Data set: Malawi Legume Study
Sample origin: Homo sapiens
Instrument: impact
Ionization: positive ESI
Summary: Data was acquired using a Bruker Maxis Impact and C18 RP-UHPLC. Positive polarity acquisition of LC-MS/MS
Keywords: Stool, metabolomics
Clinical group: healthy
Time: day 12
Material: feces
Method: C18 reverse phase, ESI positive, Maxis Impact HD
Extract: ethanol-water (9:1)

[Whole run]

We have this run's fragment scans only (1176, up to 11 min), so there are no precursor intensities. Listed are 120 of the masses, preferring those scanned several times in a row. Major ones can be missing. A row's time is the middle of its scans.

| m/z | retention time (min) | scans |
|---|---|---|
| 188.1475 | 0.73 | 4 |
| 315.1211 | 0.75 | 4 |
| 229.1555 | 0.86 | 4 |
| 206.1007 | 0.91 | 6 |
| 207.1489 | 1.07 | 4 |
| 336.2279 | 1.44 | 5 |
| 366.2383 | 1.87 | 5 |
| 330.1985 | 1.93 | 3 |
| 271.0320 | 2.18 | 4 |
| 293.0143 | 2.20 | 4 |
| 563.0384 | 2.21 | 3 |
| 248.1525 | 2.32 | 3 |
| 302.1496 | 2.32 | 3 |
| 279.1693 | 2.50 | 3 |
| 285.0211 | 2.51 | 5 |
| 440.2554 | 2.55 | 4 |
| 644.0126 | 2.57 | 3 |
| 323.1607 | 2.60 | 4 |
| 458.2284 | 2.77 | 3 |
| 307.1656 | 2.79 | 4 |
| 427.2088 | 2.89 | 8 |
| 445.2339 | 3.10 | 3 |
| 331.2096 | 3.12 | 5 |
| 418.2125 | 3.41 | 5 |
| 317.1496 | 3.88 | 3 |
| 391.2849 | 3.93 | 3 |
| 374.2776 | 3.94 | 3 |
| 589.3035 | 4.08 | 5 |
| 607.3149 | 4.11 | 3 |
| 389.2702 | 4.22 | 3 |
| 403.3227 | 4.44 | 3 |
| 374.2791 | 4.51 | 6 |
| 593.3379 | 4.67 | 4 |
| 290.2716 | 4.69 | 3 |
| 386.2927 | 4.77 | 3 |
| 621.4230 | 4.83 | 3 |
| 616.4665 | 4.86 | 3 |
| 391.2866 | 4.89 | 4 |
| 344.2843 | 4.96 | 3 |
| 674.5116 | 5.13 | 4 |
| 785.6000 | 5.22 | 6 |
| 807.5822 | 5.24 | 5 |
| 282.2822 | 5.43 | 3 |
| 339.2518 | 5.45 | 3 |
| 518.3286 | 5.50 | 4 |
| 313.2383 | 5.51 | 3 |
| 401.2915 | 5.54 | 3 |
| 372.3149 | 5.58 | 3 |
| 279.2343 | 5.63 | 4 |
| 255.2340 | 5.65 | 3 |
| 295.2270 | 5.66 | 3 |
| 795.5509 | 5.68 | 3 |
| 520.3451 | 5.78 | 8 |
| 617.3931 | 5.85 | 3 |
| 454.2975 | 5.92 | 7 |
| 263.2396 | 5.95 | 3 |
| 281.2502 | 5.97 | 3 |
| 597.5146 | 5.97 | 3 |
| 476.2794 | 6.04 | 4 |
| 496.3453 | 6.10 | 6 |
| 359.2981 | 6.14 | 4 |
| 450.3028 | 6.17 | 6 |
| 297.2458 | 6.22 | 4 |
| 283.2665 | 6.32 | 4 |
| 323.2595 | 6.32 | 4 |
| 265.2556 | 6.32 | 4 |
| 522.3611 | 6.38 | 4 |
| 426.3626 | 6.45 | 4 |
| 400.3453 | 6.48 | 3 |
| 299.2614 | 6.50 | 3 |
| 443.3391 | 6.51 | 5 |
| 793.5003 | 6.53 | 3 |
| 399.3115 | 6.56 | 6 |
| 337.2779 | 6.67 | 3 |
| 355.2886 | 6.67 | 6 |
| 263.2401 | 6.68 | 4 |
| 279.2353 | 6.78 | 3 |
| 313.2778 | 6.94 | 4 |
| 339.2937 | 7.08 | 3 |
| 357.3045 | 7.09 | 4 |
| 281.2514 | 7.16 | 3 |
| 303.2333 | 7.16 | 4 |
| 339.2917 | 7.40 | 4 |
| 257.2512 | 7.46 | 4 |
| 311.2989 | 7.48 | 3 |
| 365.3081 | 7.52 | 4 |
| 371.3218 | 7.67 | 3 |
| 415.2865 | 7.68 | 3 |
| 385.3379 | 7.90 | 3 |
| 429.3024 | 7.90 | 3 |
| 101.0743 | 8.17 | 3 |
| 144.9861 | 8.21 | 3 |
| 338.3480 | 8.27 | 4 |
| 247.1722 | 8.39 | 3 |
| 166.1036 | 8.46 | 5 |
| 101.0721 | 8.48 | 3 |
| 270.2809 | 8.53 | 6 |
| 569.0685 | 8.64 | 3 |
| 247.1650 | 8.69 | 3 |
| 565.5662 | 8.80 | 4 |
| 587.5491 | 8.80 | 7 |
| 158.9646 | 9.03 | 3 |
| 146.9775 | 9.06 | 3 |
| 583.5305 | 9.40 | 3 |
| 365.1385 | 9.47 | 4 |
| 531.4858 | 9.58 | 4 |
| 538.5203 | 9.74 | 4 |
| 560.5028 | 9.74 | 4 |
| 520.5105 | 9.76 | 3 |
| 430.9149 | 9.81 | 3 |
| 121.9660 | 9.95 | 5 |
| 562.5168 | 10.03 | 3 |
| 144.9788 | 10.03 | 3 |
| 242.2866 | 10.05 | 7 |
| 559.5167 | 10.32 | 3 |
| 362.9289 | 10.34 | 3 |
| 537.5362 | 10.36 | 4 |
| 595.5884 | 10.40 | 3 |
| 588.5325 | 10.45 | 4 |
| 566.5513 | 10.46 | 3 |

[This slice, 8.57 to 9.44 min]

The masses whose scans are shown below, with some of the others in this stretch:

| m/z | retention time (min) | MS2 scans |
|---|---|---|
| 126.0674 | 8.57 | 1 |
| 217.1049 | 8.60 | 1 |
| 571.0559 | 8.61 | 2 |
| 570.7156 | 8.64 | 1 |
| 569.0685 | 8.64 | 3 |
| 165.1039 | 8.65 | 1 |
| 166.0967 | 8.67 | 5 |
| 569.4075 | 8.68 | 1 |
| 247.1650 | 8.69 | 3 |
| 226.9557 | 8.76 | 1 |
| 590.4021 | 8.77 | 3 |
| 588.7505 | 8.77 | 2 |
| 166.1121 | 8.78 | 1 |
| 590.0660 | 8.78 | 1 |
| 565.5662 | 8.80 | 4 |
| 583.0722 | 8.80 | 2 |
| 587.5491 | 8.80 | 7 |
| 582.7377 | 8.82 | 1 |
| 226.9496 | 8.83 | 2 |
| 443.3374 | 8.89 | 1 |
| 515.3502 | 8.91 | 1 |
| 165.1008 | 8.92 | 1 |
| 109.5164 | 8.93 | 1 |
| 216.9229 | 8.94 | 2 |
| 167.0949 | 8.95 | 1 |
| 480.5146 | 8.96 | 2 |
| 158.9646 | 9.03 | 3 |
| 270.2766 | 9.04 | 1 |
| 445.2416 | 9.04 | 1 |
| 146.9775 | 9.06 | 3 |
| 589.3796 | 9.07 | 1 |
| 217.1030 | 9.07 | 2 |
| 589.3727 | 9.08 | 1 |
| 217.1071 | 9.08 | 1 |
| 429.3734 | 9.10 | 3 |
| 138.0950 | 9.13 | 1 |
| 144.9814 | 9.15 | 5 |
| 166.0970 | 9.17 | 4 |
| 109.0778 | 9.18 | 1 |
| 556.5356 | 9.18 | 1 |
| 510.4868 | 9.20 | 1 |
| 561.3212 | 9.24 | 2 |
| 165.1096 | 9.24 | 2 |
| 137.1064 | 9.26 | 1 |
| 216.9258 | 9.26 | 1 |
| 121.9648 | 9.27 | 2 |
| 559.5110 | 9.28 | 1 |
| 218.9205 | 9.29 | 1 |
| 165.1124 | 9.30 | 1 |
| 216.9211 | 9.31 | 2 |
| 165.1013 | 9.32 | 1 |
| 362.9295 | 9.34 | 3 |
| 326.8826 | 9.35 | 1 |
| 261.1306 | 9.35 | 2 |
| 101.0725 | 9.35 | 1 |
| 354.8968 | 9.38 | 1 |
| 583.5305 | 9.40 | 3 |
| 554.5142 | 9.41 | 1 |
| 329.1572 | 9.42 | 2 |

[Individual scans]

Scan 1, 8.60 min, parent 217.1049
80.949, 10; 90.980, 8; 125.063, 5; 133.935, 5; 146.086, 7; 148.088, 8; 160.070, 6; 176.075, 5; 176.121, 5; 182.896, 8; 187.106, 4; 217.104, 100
Likely inorganic or metal-containing ion. This scan alone may not settle the call.

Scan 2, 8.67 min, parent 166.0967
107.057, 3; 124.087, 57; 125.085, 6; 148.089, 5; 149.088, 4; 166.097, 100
Best ion formula, uncertain: C8H12N3O+. This scan alone may not settle the call.
Peak formulas, by exact mass:
  m/z 124.087 C6H10N3+
  m/z 166.097 C8H12N3O+ precursor
Chance of each structure for C8H11N3O [M+H]+:
  N-(2,5-dimethylpyrimidin-4-yl)acetamide, CC(=O)Nc1nc(C)ncc1C (in silico): 0.06
  CC(=O)Nc1cnc(C)nc1C (in silico): 0.03
  CC(=O)Nc1nc(C)cnc1C (in silico): 0.03
  something else: 0.88

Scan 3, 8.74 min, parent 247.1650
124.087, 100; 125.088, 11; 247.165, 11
Best ion formula, uncertain: C12H19N6+.
Peak formulas, by exact mass:
  m/z 124.087 C6H10N3+
  m/z 247.165 C12H19N6+ precursor

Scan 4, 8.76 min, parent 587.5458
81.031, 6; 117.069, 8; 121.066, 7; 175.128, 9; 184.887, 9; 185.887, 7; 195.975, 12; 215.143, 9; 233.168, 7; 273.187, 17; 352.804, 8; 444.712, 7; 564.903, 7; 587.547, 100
Best ion formula, uncertain: C36H72N2NaO2+. Another ion of the same compound would help confirm this.

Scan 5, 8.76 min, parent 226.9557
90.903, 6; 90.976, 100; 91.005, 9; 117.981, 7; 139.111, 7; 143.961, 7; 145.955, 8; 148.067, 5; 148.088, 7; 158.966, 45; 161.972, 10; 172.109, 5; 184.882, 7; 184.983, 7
Likely inorganic or metal-containing ion.

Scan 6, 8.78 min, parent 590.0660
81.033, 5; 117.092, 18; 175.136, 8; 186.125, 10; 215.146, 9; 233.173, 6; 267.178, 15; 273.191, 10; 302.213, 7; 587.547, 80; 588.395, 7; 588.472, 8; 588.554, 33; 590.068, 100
Likely inorganic or metal-containing ion.

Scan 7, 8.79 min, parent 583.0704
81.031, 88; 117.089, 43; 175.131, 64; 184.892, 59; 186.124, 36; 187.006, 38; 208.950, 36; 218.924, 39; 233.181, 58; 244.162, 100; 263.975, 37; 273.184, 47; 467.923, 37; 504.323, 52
Likely inorganic or metal-containing ion. This scan alone may not settle the call.

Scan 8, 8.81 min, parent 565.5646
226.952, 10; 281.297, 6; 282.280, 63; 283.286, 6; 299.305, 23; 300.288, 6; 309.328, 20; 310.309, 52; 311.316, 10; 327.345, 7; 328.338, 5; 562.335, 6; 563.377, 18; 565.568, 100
Tentatively N-[2-(hexadecanoylamino)ethyl]octadecanamide, CCCCCCCCCCCCCCCCCC(=O)NCCNC(=O)CCCCCCCCCCCCCCC or a related isomer (C36H72N2O2, [M+H]+).
Peak formulas, by exact mass:
  m/z 281.297 C18H37N2+
  m/z 282.280 C18H36NO+
  m/z 299.305 C18H39N2O+
  m/z 300.288 C18H38NO2+
  m/z 309.328 C20H41N2+
  m/z 310.309 C20H40NO+
  m/z 565.568 C36H73N2O2+ precursor

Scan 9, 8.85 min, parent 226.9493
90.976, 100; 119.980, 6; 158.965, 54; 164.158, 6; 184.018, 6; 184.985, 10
Likely salt cluster ion.

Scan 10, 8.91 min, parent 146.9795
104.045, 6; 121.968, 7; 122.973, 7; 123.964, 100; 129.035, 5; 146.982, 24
Likely inorganic or metal-containing ion.

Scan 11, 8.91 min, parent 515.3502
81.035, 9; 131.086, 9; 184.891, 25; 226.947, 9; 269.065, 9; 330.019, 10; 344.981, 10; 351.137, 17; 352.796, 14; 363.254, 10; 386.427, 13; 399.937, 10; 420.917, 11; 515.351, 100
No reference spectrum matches. No confident formula. Low-mass fragments fit 131.086 C10H11+, 81.035 C5H5O+.

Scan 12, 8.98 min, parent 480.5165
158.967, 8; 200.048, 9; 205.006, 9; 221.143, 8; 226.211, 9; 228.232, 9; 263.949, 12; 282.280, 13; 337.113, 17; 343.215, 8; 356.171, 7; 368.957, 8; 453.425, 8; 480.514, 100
Best ion formula, uncertain: C32H66NO+. This scan alone may not settle the call.

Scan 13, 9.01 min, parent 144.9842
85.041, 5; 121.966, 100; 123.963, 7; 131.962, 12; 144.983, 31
Best ion formula, uncertain: C5H2N2NaS+. This scan alone may not settle the call. Some main peaks are unassigned, so the spectrum may be mixed.

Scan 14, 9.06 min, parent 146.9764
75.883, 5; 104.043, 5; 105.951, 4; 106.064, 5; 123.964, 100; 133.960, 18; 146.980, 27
Likely inorganic or metal-containing ion.

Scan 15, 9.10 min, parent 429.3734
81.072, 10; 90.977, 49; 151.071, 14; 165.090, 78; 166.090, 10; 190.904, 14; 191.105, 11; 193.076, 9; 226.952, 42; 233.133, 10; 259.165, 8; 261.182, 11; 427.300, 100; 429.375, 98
Best ion formula, uncertain: C29H49O2+.

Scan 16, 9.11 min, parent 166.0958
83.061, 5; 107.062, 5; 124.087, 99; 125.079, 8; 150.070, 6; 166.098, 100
Likely formula C8H11N3O ([M+H]+, ion C8H12N3O+).
Peak formulas, by exact mass:
  m/z 83.061 C4H7N2+
  m/z 107.062 C6H7N2+
  m/z 124.087 C6H10N3+
  m/z 166.098 C8H12N3O+ precursor
Chance of each structure for C8H11N3O [M+H]+:
  CC(=O)Nc1ccc(C)c(N)n1 (in silico): 0.08
  CC(=O)Nc1cc(C)cc(N)n1 (in silico): 0.04
  CC(=O)Nc1nc(N)ccc1C (in silico): 0.03
  something else: 0.85

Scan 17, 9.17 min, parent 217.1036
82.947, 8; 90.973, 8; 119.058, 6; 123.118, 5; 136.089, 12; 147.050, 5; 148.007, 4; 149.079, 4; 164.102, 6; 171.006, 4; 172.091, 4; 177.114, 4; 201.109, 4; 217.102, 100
Likely inorganic or metal-containing ion. This scan alone may not settle the call.

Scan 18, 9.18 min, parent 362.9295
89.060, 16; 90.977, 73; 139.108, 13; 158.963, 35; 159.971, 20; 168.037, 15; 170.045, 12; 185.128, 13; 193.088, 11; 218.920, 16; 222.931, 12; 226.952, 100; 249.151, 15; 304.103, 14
Likely salt cluster ion. This scan alone may not settle the call.

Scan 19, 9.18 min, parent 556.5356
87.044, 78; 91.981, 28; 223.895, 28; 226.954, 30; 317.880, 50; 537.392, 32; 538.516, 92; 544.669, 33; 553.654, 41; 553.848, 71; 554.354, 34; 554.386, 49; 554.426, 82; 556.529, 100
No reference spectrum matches. No confident formula. Low-mass fragments fit 87.044 C4H7O2+.

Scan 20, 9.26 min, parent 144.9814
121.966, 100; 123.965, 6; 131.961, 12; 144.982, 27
Likely inorganic or metal-containing ion.

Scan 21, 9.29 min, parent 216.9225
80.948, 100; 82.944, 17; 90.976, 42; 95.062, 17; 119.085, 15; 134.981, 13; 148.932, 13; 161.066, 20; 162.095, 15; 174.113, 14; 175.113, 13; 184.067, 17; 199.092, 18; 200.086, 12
Probably not a sample metabolite as such: salt cluster ion, C2O2ClF3Na3+. This scan alone may not settle the call.

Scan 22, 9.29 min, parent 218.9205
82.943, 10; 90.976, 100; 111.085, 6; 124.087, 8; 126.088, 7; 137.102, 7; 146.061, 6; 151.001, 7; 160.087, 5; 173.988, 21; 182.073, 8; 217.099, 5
Likely inorganic or metal-containing ion.

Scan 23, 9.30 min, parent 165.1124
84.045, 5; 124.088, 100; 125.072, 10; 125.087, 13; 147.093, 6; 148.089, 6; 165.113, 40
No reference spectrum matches. Candidate ion formulas, none certain: C8H13N4+ 0.28.

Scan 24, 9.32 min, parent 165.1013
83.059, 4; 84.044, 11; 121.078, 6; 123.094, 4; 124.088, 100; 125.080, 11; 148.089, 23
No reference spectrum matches. Candidate ion formulas, none certain: C9H13N2O+ 0.83. Top candidate: [M+H]+ of C9H12N2O. Under C9H13N2O+: assigned product ions: 84.044 C4H6NO+, 83.059 C4H7N2+.

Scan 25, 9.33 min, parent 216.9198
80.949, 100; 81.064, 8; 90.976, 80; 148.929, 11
Probably not a sample metabolite as such: salt cluster ion, C2H2O4ClNa4+.

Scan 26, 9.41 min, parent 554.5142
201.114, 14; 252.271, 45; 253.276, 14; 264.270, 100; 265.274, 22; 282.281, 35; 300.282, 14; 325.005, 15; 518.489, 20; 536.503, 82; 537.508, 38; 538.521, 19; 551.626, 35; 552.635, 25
Probably Cer 34:1;O3, C34H67NO4, as [M+H]+.
Peak formulas, by exact mass:
  m/z 264.270 C18H34N+
  m/z 282.281 C18H36NO+
  m/z 518.489 C34H64NO2+
  m/z 536.503 C34H66NO3+

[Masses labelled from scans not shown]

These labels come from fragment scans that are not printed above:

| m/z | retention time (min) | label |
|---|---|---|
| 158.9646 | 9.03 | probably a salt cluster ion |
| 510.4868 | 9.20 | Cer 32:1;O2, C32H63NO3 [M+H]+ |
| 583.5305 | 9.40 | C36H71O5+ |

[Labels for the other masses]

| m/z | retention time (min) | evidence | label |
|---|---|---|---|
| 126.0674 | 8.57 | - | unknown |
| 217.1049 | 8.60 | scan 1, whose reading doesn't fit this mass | unknown |
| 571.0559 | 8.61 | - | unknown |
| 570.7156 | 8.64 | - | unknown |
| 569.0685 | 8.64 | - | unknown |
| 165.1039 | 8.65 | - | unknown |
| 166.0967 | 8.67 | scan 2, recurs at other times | tentatively C8H12N3O+ (perhaps background, or a peak's tail) |
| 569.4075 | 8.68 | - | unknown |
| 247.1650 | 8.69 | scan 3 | tentatively C12H19N6+ |
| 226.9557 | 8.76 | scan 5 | probably an inorganic or metal-containing ion |
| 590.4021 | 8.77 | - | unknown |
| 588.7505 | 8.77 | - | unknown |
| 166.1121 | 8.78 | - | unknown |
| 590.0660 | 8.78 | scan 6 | probably an inorganic or metal-containing ion |
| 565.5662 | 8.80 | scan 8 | tentatively N-[2-(hexadecanoylamino)ethyl]octadecanamide or an isomer, C36H72N2O2 [M+H]+, usually a lab contaminant |
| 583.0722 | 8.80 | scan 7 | probably an inorganic or metal-containing ion |
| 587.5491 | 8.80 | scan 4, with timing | probably [M+Na]+ of the molecule that gives 565.5662 (tentatively N-[2-(hexadecanoylamino)ethyl]octadecanamide or an isomer), usually a lab contaminant |
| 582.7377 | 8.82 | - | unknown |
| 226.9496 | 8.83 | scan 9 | probably a salt cluster ion |
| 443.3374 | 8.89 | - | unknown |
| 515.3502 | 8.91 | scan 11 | unknown |
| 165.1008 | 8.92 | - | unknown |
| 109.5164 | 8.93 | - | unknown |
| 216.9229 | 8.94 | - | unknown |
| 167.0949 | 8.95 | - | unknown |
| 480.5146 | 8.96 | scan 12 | tentatively C32H66NO+ |
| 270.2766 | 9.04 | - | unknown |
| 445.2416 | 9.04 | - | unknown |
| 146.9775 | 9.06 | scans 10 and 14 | probably an inorganic or metal-containing ion |
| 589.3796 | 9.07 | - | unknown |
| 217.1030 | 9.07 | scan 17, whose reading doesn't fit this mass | unknown |
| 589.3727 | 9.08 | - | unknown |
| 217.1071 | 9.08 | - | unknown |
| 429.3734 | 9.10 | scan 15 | tentatively C29H49O2+ |
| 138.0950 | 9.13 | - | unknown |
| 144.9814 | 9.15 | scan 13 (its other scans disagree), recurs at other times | tentatively C5H2N2NaS+ (the spectrum may be mixed) (perhaps background, or a peak's tail) |
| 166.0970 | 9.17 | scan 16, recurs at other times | probably C8H11N3O [M+H]+ (perhaps background, or a peak's tail) |
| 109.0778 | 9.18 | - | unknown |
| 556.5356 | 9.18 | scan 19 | unknown |
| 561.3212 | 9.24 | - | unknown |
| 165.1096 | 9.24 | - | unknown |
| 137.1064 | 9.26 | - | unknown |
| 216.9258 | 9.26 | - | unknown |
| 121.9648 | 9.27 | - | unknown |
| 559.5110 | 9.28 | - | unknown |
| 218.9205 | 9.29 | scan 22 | probably an inorganic or metal-containing ion |
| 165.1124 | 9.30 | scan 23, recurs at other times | unknown (perhaps background, or a peak's tail) |
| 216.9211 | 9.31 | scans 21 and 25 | probably a salt cluster ion |
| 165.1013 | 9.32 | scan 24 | unknown |
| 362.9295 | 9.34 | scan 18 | probably a salt cluster ion |
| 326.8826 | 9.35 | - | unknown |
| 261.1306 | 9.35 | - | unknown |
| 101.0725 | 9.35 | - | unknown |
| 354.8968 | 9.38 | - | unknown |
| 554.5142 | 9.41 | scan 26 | likely Cer 34:1;O3, C34H67NO4 [M+H]+ |
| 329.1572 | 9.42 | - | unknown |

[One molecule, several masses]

- At 8.80 min, 2 masses probably come from one molecule, tentatively N-[2-(hexadecanoylamino)ethyl]octadecanamide or an isomer (C36H72N2O2), usually a lab contaminant: 565.5662 [M+H]+ and 587.5491 [M+Na]+.